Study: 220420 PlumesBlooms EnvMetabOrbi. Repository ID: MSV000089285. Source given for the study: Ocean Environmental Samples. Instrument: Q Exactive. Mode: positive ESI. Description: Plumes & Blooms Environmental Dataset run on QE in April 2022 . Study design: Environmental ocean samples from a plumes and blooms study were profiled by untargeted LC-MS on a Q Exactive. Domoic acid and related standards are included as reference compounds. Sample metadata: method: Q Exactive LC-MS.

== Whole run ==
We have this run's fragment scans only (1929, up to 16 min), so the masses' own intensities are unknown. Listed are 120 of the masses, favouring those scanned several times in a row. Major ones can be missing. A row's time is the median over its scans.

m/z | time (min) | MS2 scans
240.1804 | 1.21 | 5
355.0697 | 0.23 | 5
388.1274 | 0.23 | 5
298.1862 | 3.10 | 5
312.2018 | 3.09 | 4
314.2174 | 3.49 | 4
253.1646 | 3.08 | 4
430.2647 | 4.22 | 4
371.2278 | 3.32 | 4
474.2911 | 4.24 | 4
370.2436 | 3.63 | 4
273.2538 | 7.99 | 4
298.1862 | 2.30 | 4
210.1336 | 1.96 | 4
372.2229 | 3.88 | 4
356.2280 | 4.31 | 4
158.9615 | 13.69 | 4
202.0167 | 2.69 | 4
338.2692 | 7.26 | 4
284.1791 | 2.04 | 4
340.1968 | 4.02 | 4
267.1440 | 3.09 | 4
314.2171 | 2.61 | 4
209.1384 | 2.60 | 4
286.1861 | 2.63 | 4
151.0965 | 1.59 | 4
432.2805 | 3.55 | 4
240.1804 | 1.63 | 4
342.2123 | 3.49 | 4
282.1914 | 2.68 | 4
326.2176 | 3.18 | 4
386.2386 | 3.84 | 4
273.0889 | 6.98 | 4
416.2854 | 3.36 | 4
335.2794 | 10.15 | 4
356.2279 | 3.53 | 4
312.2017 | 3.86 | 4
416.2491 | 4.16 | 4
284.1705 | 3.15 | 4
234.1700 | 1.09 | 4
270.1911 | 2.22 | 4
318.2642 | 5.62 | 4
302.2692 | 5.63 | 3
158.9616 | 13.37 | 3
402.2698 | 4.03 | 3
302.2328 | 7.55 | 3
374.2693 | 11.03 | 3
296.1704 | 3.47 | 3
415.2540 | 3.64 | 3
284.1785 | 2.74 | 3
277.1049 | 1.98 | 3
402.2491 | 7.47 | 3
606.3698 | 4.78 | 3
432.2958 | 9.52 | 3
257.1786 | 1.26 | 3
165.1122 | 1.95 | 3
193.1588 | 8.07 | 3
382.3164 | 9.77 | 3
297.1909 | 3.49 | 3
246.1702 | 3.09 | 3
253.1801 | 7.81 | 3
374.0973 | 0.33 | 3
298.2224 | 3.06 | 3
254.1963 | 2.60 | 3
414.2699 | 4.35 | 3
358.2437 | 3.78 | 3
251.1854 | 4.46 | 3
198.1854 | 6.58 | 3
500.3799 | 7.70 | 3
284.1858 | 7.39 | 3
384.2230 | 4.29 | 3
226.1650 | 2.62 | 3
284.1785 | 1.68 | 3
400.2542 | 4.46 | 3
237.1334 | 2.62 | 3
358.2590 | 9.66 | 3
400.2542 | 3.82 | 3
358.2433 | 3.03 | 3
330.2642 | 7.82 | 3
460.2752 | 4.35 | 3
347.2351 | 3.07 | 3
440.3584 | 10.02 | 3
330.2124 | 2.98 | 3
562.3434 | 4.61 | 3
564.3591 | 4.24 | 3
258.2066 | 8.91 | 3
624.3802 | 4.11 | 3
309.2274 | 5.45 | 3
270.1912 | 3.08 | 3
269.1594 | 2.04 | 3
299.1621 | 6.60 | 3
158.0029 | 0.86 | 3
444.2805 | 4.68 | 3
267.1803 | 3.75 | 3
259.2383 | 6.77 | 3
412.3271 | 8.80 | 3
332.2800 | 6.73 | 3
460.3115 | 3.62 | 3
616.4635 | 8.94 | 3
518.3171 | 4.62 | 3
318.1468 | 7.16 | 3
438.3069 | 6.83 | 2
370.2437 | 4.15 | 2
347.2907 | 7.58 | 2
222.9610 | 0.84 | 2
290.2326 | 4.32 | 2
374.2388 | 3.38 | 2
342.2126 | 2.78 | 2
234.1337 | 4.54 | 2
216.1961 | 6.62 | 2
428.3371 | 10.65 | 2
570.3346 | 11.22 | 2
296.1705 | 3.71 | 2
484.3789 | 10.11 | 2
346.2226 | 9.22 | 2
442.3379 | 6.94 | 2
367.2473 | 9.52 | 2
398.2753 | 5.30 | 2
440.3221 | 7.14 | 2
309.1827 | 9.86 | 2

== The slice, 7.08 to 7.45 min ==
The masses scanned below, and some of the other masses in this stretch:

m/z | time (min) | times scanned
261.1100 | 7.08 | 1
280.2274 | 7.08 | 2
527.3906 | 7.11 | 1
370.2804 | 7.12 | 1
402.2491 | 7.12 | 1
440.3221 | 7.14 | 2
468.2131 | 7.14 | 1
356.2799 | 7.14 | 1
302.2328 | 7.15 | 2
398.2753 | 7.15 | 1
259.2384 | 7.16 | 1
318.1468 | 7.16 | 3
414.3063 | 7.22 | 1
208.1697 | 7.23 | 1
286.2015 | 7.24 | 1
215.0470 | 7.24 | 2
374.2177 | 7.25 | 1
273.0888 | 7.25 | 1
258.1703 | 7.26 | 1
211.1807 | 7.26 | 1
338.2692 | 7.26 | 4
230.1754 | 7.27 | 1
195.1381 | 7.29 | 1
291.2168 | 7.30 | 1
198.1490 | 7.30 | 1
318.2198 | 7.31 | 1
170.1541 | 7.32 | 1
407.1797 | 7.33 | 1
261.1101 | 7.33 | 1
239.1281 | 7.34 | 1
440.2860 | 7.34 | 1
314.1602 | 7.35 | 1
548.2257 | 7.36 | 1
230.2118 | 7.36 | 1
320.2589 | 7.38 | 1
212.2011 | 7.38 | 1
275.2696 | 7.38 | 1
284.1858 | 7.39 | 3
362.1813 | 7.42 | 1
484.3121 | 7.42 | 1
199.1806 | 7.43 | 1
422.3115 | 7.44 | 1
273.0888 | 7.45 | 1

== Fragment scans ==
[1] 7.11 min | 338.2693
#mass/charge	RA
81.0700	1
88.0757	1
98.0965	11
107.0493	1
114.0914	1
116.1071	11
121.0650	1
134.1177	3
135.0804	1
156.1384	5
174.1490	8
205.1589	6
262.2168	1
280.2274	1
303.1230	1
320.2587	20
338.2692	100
C20H36NO3+; most likely C20H35NO3 as [M+H]+. No structure assigned.
Fragment ions: 98.0965 = C6H12N+ | 107.0493 = C7H7O+ | 114.0914 = C6H12NO+ | 116.1071 = C6H14NO+ | 134.1177 = C6H16NO2+ | 135.0804 = C9H11O+ | 156.1384 = C9H18NO+ | 174.1490 = C9H20NO2+ | 205.1589 = C14H21O+ | 262.2168 = C17H28NO+ (loss of C3H8O2) | 280.2274 = C17H30NO2+ (loss of C3H6O) | 320.2587 = C20H34NO2+ (loss of H2O) | 338.2692 = C20H36NO3+ (precursor)

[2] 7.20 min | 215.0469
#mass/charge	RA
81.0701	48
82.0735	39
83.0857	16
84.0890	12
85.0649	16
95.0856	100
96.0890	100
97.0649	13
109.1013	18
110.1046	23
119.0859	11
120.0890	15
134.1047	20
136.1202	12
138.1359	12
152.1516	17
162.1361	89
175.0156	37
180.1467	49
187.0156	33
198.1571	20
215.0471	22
Composition C9H12O4P+; not identified further. This scan alone may not settle the call. Some main peaks are unassigned, so the spectrum may be mixed.

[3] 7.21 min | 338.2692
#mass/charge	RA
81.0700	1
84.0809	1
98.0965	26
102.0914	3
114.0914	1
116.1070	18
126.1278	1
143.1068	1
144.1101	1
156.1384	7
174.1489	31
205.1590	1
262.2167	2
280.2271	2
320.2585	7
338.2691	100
C20H36NO3+; most likely C20H35NO3 as [M+H]+. No structure assigned.
Fragment ions: 98.0965 = C6H12N+ | 102.0914 = C5H12NO+ | 116.1070 = C6H14NO+ | 156.1384 = C9H18NO+ | 174.1489 = C9H20NO2+ | 262.2167 = C17H28NO+ (loss of C3H8O2) | 280.2271 = C17H30NO2+ (loss of C3H6O) | 320.2585 = C20H34NO2+ (loss of H2O) | 338.2691 = C20H36NO3+ (precursor)

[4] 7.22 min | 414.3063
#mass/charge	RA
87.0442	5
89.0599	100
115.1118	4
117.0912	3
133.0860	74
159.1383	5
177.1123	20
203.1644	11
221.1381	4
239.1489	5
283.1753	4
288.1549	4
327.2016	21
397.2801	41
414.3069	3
C19H44NO8+; most likely C19H40O8 as [M+NH4]+. No structure assigned. Class: Organooxygen compounds.
Candidates for C19H40O8 [M+NH4]+, with the chance of each: 0.09 CCCCOCC(C)OCCOCCOCCOCCOCCOCCO (in silico) | 0.07 CCCCOCCCOCCOCCOCCOCCOCCOCCO (in silico) | 0.84 something else
Fragment ions: 87.0442 = C4H7O2+ | 89.0599 = C4H9O2+ | 115.1118 = C7H15O+ | 159.1383 = C9H19O2+ | 177.1123 = C8H17O4+ | 203.1644 = C11H23O3+ | 221.1381 = C10H21O5+ | 239.1489 = C10H23O6+ | 283.1753 = C12H27O7+ | 327.2016 = C14H31O8+ (loss of C5H13N) | 397.2801 = C19H41O8+ (loss of NH3) | 414.3069 = C19H44NO8+ (precursor)

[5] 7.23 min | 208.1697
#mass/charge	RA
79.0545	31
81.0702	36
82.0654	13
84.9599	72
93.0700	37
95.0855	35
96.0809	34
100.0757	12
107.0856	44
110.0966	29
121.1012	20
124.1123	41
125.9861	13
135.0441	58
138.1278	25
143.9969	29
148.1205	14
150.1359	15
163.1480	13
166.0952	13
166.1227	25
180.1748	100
Composition C13H22NO+; not identified further.
Candidates for C13H23NO2 [M+H-H2O]+, with the chance of each: 0.22 12-cyanododecanoic acid, N#CCCCCCCCCCCCC(=O)O | 0.78 something else
Fragment ions: 79.0545 = C6H7+ | 81.0702 = C6H9+ | 82.0654 = C5H8N+ | 93.0700 = C7H9+ | 95.0855 = C7H11+ | 96.0809 = C6H10N+ | 100.0757 = C5H10NO+ | 107.0856 = C8H11+ | 110.0966 = C7H12N+ (loss of C6H10O) | 121.1012 = C9H13+ (loss of C4H9NO) | 124.1123 = C8H14N+ (loss of C5H8O) | 138.1278 = C9H16N+ (loss of C4H6O) | 163.1480 = C12H19+ (loss of CH3NO) | 166.1227 = C10H16NO+ (loss of C3H6) | 180.1748 = C12H22N+ (loss of CO)

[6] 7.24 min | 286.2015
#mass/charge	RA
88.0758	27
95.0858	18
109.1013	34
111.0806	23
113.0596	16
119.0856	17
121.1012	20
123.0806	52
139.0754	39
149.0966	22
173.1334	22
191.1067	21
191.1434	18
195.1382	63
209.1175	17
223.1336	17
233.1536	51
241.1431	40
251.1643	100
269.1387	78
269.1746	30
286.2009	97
Composition C15H28NO4+; not identified further.
Fragment ions: 95.0858 = C7H11+ | 109.1013 = C8H13+ | 111.0806 = C7H11O+ | 113.0596 = C6H9O2+ | 119.0856 = C9H11+ | 121.1012 = C9H13+ | 123.0806 = C8H11O+ | 139.0754 = C8H11O2+ | 149.0966 = C10H13O+ | 173.1334 = C13H17+ | 191.1067 = C12H15O2+ | 191.1434 = C13H19O+ | 195.1382 = C12H19O2+ (loss of C3H9NO2) | 209.1175 = C12H17O3+ | 223.1336 = C13H19O3+ | 233.1536 = C15H21O2+ (loss of 2 H2O + NH3) | 241.1431 = C13H21O4+ (loss of C2H7N) | 251.1643 = C15H23O3+ (loss of H2O + NH3) | 269.1746 = C15H25O4+ (loss of NH3) | 286.2009 = C15H28NO4+ (precursor)

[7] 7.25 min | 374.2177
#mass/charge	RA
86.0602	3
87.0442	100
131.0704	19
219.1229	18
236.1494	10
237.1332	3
Composition C18H32NO7+; not identified further.
Fragment ions: 87.0442 = C4H7O2+ | 131.0704 = C6H11O3+ | 219.1229 = C10H19O5+ | 236.1494 = C10H22NO5+

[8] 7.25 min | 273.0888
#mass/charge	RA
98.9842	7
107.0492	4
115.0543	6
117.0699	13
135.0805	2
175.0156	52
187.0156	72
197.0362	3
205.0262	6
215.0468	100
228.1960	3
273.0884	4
Tentative composition C12H18O5P+.
Fragment ions: 98.9842 = H4O4P+ | 107.0492 = C7H7O+ | 115.0543 = C9H7+ | 117.0699 = C9H9+ | 175.0156 = C6H8O4P+ (loss of C6H10O) | 187.0156 = C7H8O4P+ (loss of C5H10O) | 205.0262 = C7H10O5P+ (loss of C5H8) | 215.0468 = C9H12O4P+ (loss of C3H6O) | 273.0884 = C12H18O5P+ (precursor)

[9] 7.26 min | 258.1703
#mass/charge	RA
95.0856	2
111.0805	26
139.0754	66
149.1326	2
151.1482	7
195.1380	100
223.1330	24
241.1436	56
Composition C13H24NO4+; not identified further.
Fragment ions: 111.0805 = C7H11O+ | 139.0754 = C8H11O2+ | 151.1482 = C11H19+ | 195.1380 = C12H19O2+ (loss of CH5NO2) | 223.1330 = C13H19O3+ (loss of H2O + NH3) | 241.1436 = C13H21O4+ (loss of NH3)

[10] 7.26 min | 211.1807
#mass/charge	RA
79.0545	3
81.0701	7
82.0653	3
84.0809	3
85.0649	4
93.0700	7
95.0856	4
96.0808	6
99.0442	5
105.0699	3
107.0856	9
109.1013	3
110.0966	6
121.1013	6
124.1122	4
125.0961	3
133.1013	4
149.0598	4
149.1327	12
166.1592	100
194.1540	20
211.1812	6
Composition C12H23N2O+; not identified further.
Fragment ions: 81.0701 = C6H9+ | 93.0700 = C7H9+ | 96.0808 = C6H10N+ | 107.0856 = C8H11+ | 110.0966 = C7H12N+ | 121.1013 = C9H13+ (loss of C3H10N2O) | 124.1122 = C8H14N+ (loss of C4H9NO) | 149.1327 = C11H17+ (loss of CH6N2O) | 166.1592 = C11H20N+ (loss of CH3NO) | 194.1540 = C12H20NO+ (loss of NH3) | 211.1812 = C12H23N2O+ (precursor)

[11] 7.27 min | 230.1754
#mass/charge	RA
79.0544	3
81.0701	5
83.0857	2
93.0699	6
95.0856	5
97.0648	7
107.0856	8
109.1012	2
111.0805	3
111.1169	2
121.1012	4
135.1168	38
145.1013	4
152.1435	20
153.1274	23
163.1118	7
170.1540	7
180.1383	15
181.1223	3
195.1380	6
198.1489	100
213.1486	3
C12H24NO3+; most likely C12H23NO3 as [M+H]+. No structure assigned. Class: Fatty Acyls.
Fragment ions: 81.0701 = C6H9+ | 93.0699 = C7H9+ | 95.0856 = C7H11+ | 97.0648 = C6H9O+ | 107.0856 = C8H11+ | 121.1012 = C9H13+ | 135.1168 = C10H15+ | 152.1435 = C10H18N+ (loss of C2H6O3) | 153.1274 = C10H17O+ (loss of C2H7NO2) | 163.1118 = C11H15O+ | 170.1540 = C10H20NO+ (loss of C2H4O2) | 180.1383 = C11H18NO+ | 195.1380 = C12H19O2+ (loss of H2O + NH3) | 198.1489 = C11H20NO2+ (loss of CH4O)

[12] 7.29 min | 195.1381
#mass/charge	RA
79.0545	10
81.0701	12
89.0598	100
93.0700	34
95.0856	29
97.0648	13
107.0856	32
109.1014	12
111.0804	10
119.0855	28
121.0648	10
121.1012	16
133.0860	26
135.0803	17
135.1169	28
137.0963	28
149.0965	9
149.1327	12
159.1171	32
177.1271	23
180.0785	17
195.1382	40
Composition C12H19O2+; not identified further.
Fragment ions: 79.0545 = C6H7+ | 81.0701 = C6H9+ | 93.0700 = C7H9+ | 95.0856 = C7H11+ | 97.0648 = C6H9O+ (loss of C6H10O) | 107.0856 = C8H11+ (loss of C4H8O2) | 109.1014 = C8H13+ (loss of C4H6O2) | 111.0804 = C7H11O+ (loss of C5H8O) | 119.0855 = C9H11+ (loss of C3H8O2) | 121.0648 = C8H9O+ (loss of C4H10O) | 121.1012 = C9H13+ (loss of C3H6O2) | 135.0803 = C9H11O+ (loss of C3H8O) | 135.1169 = C10H15+ (loss of C2H4O2) | 137.0963 = C9H13O+ (loss of C3H6O) | 149.0965 = C10H13O+ (loss of C2H6O) | 149.1327 = C11H17+ (loss of CH2O2) | 159.1171 = C12H15+ (loss of 2 H2O) | 177.1271 = C12H17O+ (loss of H2O) | 195.1382 = C12H19O2+ (precursor)

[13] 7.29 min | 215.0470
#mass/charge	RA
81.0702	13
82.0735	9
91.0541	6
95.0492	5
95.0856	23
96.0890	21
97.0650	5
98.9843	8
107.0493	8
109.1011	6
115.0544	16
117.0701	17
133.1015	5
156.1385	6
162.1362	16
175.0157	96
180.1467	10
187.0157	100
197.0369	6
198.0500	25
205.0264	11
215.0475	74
C9H12O4P+; most likely C9H11O4P as [M+H]+. No structure assigned.
Fragment ions: 81.0702 = C6H9+ | 91.0541 = C7H7+ | 95.0492 = C6H7O+ | 95.0856 = C7H11+ | 97.0650 = C6H9O+ | 98.9843 = H4O4P+ | 107.0493 = C7H7O+ | 115.0544 = C9H7+ | 117.0701 = C9H9+ (loss of H3PO4) | 175.0157 = C6H8O4P+ (loss of C3H4) | 187.0157 = C7H8O4P+ (loss of C2H4) | 197.0369 = C9H10O3P+ (loss of H2O) | 215.0475 = C9H12O4P+ (precursor)

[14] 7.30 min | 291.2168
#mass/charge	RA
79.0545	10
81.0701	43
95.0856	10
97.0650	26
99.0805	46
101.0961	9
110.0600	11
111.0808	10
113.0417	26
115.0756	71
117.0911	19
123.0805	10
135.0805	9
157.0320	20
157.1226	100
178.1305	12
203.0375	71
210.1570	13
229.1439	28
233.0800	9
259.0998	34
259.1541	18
Tentative composition C15H31O5+.
Candidates for C15H30O5 [M+H]+, with the chance of each: 0.29 C=CCOCC(CC)(CO)COCC(CC)(CO)CO | 0.71 something else
Fragment ions: 79.0545 = C6H7+ | 81.0701 = C6H9+ | 95.0856 = C7H11+ | 97.0650 = C6H9O+ | 99.0805 = C6H11O+ | 101.0961 = C6H13O+ | 111.0808 = C7H11O+ | 115.0756 = C6H11O2+ | 117.0911 = C6H13O2+ | 123.0805 = C8H11O+ | 135.0805 = C9H11O+ | 157.1226 = C9H17O2+ | 229.1439 = C12H21O4+

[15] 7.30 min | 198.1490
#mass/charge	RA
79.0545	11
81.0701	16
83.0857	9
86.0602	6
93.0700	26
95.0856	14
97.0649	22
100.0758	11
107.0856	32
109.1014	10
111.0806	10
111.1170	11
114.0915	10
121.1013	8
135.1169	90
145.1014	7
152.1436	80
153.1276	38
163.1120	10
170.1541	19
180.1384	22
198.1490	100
Composition C11H20NO2+; not identified further.
Fragment ions: 79.0545 = C6H7+ | 81.0701 = C6H9+ | 83.0857 = C6H11+ | 86.0602 = C4H8NO+ | 93.0700 = C7H9+ | 95.0856 = C7H11+ | 97.0649 = C6H9O+ | 100.0758 = C5H10NO+ (loss of C6H10O) | 107.0856 = C8H11+ (loss of C3H9NO2) | 109.1014 = C8H13+ (loss of C3H7NO2) | 111.0806 = C7H11O+ (loss of C4H9NO) | 111.1170 = C8H15+ (loss of C3H5NO2) | 114.0915 = C6H12NO+ (loss of C5H8O) | 121.1013 = C9H13+ (loss of C2H7NO2) | 135.1169 = C10H15+ (loss of CH5NO2) | 145.1014 = C11H13+ (loss of 2 H2O + NH3) | 152.1436 = C10H18N+ (loss of CH2O2) | 153.1276 = C10H17O+ (loss of CH3NO) | 163.1120 = C11H15O+ (loss of H2O + NH3) | 170.1541 = C10H20NO+ (loss of CO) | 180.1384 = C11H18NO+ (loss of H2O) | 198.1490 = C11H20NO2+ (precursor)

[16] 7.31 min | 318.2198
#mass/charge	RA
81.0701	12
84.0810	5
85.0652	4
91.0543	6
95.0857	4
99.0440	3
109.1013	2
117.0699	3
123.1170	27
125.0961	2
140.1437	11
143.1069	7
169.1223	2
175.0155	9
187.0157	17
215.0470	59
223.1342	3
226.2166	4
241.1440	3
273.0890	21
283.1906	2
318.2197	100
By mass alone: 143.1069 C8H15O2+, 140.1437 C9H18N+, 123.1170 C9H15+, 99.0440 C5H7O2+, 95.0857 C7H11+, 91.0543 C7H7+, 85.0652 C5H9O+, 84.0810 C5H10N+, 81.0701 C6H9+.

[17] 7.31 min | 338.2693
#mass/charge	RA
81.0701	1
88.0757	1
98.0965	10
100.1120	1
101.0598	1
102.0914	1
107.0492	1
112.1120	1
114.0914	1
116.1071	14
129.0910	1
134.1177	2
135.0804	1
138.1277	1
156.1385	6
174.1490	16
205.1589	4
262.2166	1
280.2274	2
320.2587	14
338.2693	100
C20H36NO3+; most likely C20H35NO3 as [M+H]+. No structure assigned.
Fragment ions: 81.0701 = C6H9+ | 88.0757 = C4H10NO+ | 98.0965 = C6H12N+ | 101.0598 = C5H9O2+ | 102.0914 = C5H12NO+ | 107.0492 = C7H7O+ | 112.1120 = C7H14N+ | 114.0914 = C6H12NO+ | 116.1071 = C6H14NO+ | 129.0910 = C7H13O2+ | 134.1177 = C6H16NO2+ | 135.0804 = C9H11O+ | 156.1385 = C9H18NO+ | 174.1490 = C9H20NO2+ | 205.1589 = C14H21O+ | 262.2166 = C17H28NO+ (loss of C3H8O2) | 280.2274 = C17H30NO2+ (loss of C3H6O) | 320.2587 = C20H34NO2+ (loss of H2O) | 338.2693 = C20H36NO3+ (precursor)

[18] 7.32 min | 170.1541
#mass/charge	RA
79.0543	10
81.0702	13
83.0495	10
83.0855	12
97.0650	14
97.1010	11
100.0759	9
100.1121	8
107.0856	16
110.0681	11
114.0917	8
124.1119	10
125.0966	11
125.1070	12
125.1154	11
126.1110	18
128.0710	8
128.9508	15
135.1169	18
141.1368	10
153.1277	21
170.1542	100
C10H20NO+; most likely C10H19NO as [M+H]+. No structure assigned.
Fragment ions: 79.0543 = C6H7+ | 81.0702 = C6H9+ (loss of C4H11NO) | 83.0495 = C5H7O+ (loss of C5H13N) | 83.0855 = C6H11+ (loss of C4H9NO) | 97.0650 = C6H9O+ (loss of C4H11N) | 97.1010 = C7H13+ (loss of C3H7NO) | 100.0759 = C5H10NO+ (loss of C5H10) | 100.1121 = C6H14N+ (loss of C4H6O) | 107.0856 = C8H11+ | 114.0917 = C6H12NO+ (loss of C4H8) | 124.1119 = C8H14N+ (loss of C2H6O) | 125.0966 = C8H13O+ (loss of C2H7N) | 135.1169 = C10H15+ (loss of H2O + NH3) | 153.1277 = C10H17O+ (loss of NH3) | 170.1542 = C10H20NO+ (precursor)

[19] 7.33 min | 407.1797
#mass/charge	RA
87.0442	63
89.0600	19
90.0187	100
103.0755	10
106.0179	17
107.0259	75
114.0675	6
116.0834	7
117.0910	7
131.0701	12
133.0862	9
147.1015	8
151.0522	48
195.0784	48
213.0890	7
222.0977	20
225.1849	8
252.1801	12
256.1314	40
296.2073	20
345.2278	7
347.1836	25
By mass alone: 147.1015 C7H15O3+, 131.0701 C6H11O3+, 117.0910 C6H13O2+, 103.0755 C5H11O2+, 89.0600 C4H9O2+, 87.0442 C4H7O2+.

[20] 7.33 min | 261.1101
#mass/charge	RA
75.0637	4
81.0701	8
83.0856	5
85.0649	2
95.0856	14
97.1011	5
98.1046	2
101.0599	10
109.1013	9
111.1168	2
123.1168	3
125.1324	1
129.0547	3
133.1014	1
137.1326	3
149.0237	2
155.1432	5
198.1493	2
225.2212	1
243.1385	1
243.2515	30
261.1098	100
C13H18NaO4+; most likely C13H18O4 as [M+Na]+. No structure assigned. Class: Benzene and substituted derivatives. This ion alone may not settle the call.
Fragment ions: 81.0701 = C6H9+ | 83.0856 = C6H11+ | 85.0649 = C5H9O+ | 95.0856 = C7H11+ | 97.1011 = C7H13+ | 101.0599 = C5H9O2+ | 109.1013 = C8H13+ | 111.1168 = C8H15+ | 123.1168 = C9H15+ | 125.1324 = C9H17+ | 129.0547 = C6H9O3+ | 137.1326 = C10H17+ | 149.0237 = C8H5O3+ | 261.1098 = C13H18NaO4+ (precursor)

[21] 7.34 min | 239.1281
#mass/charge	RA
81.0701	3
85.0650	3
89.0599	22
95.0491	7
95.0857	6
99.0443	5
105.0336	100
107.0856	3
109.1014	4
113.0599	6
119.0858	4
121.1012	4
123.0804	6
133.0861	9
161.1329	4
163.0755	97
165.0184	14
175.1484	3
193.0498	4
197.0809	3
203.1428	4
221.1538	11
Elutes with scan 20, and the two masses fit one molecule, C13H18O4, as [M+Na]+ there and [M+H]+ here. The ion is then C13H19O4+.
Fragment ions: 89.0599 = C4H9O2+ | 95.0491 = C6H7O+ | 95.0857 = C7H11+ | 99.0443 = C5H7O2+ | 105.0336 = C7H5O+ | 113.0599 = C6H9O2+ | 121.1012 = C9H13+ | 123.0804 = C8H11O+ | 161.1329 = C12H17+ (loss of CH2O4) | 163.0755 = C10H11O2+ (loss of C3H8O2)

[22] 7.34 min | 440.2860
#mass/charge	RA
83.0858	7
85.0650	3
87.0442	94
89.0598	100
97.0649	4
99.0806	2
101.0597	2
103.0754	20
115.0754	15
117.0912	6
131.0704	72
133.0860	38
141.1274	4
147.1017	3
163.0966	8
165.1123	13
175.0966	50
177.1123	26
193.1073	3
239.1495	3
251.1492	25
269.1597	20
Tentative composition C20H42NO9+.
Fragment ions: 83.0858 = C6H11+ | 87.0442 = C4H7O2+ | 89.0598 = C4H9O2+ | 103.0754 = C5H11O2+ | 115.0754 = C6H11O2+ | 117.0912 = C6H13O2+ | 131.0704 = C6H11O3+ | 141.1274 = C9H17O+ | 163.0966 = C7H15O4+ | 165.1123 = C7H17O4+ | 175.0966 = C8H15O4+ | 177.1123 = C8H17O4+ | 251.1492 = C11H23O6+ | 269.1597 = C11H25O7+

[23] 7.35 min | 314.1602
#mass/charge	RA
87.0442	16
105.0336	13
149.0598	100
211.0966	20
Composition C15H24NO6+; not identified further.
Fragment ions: 87.0442 = C4H7O2+ | 105.0336 = C7H5O+ | 149.0598 = C9H9O2+ | 211.0966 = C11H15O4+

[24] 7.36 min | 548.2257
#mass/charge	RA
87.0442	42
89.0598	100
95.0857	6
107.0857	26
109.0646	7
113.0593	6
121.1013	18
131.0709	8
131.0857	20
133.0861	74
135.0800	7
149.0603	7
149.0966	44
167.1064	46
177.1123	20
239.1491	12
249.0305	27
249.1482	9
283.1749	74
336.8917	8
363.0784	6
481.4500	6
By mass alone: 149.0966 C10H13O+, 131.0857 C10H11+, 121.1013 C9H13+, 113.0593 C6H9O2+, 109.0646 C7H9O+, 107.0857 C8H11+, 95.0857 C7H11+, 89.0598 C4H9O2+, 87.0442 C4H7O2+. Candidate ion formulas, none certain: C29H35NNaO8+, score 0.41.

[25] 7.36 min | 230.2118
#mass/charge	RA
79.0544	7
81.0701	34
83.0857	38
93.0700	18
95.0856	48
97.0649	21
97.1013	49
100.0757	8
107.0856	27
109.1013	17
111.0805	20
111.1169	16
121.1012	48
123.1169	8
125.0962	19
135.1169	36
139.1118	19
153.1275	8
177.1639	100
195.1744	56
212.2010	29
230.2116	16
Composition C13H28NO2+; not identified further. Class: Fatty Acyls.
Fragment ions: 79.0544 = C6H7+ | 81.0701 = C6H9+ | 83.0857 = C6H11+ | 93.0700 = C7H9+ | 95.0856 = C7H11+ | 97.0649 = C6H9O+ | 97.1013 = C7H13+ | 100.0757 = C5H10NO+ | 107.0856 = C8H11+ | 109.1013 = C8H13+ | 111.0805 = C7H11O+ | 111.1169 = C8H15+ | 121.1012 = C9H13+ | 123.1169 = C9H15+ | 125.0962 = C8H13O+ | 135.1169 = C10H15+ | 153.1275 = C10H17O+ | 177.1639 = C13H21+ (loss of 2 H2O + NH3) | 195.1744 = C13H23O+ (loss of H2O + NH3) | 212.2010 = C13H26NO+ (loss of H2O) | 230.2116 = C13H28NO2+ (precursor)

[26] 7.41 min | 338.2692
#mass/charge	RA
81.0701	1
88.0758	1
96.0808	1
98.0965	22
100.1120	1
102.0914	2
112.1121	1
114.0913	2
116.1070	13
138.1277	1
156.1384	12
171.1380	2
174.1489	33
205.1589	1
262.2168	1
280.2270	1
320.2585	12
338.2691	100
C20H36NO3+; most likely C20H35NO3 as [M+H]+. No structure assigned.
Fragment ions: 98.0965 = C6H12N+ | 102.0914 = C5H12NO+ | 114.0913 = C6H12NO+ | 116.1070 = C6H14NO+ | 156.1384 = C9H18NO+ | 171.1380 = C10H19O2+ | 174.1489 = C9H20NO2+ | 262.2168 = C17H28NO+ (loss of C3H8O2) | 320.2585 = C20H34NO2+ (loss of H2O) | 338.2691 = C20H36NO3+ (precursor)

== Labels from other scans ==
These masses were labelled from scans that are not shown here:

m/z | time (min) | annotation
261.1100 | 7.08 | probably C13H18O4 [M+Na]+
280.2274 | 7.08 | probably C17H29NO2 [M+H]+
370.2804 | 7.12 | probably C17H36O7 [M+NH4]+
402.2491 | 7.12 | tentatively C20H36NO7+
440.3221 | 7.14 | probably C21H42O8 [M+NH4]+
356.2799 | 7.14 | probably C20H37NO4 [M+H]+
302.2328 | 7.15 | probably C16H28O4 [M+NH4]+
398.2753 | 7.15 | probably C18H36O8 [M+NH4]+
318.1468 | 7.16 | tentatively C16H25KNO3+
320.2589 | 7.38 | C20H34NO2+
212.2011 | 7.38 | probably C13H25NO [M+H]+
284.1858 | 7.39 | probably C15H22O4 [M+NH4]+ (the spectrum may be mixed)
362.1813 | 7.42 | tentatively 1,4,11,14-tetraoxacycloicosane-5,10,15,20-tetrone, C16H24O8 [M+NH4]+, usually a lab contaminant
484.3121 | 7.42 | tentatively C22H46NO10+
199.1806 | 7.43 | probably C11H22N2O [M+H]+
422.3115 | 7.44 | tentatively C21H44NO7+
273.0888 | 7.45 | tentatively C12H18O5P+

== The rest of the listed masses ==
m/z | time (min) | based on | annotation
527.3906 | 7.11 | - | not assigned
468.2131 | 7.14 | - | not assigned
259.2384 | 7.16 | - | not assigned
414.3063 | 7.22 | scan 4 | probably C19H40O8 [M+NH4]+
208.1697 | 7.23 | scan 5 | C13H22NO+
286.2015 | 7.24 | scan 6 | C15H28NO4+
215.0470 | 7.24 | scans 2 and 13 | probably C9H11O4P [M+H]+
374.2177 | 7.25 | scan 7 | C18H32NO7+
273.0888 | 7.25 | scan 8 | tentatively C12H18O5P+
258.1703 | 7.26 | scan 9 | C13H24NO4+
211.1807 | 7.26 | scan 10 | C12H23N2O+
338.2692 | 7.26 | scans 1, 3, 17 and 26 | probably C20H35NO3 [M+H]+
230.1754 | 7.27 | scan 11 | probably C12H23NO3 [M+H]+
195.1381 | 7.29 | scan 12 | C12H19O2+
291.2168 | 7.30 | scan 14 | tentatively C15H31O5+
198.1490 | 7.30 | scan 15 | C11H20NO2+
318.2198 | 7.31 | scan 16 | not assigned
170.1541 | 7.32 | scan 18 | probably C10H19NO [M+H]+
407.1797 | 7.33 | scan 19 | not assigned
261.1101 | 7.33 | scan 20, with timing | probably [M+Na]+ of the molecule that gives 239.1281 (C13H18O4)
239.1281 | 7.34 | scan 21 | probably C13H18O4 [M+H]+
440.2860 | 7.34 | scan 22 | tentatively C20H42NO9+
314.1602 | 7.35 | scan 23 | C15H24NO6+
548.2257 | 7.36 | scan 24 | not assigned
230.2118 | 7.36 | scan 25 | C13H28NO2+
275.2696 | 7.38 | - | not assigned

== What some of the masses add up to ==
- At 7.34 min, 2 masses probably come from one molecule, C13H18O4: 239.1281 [M+H]+ and 261.1101 [M+Na]+.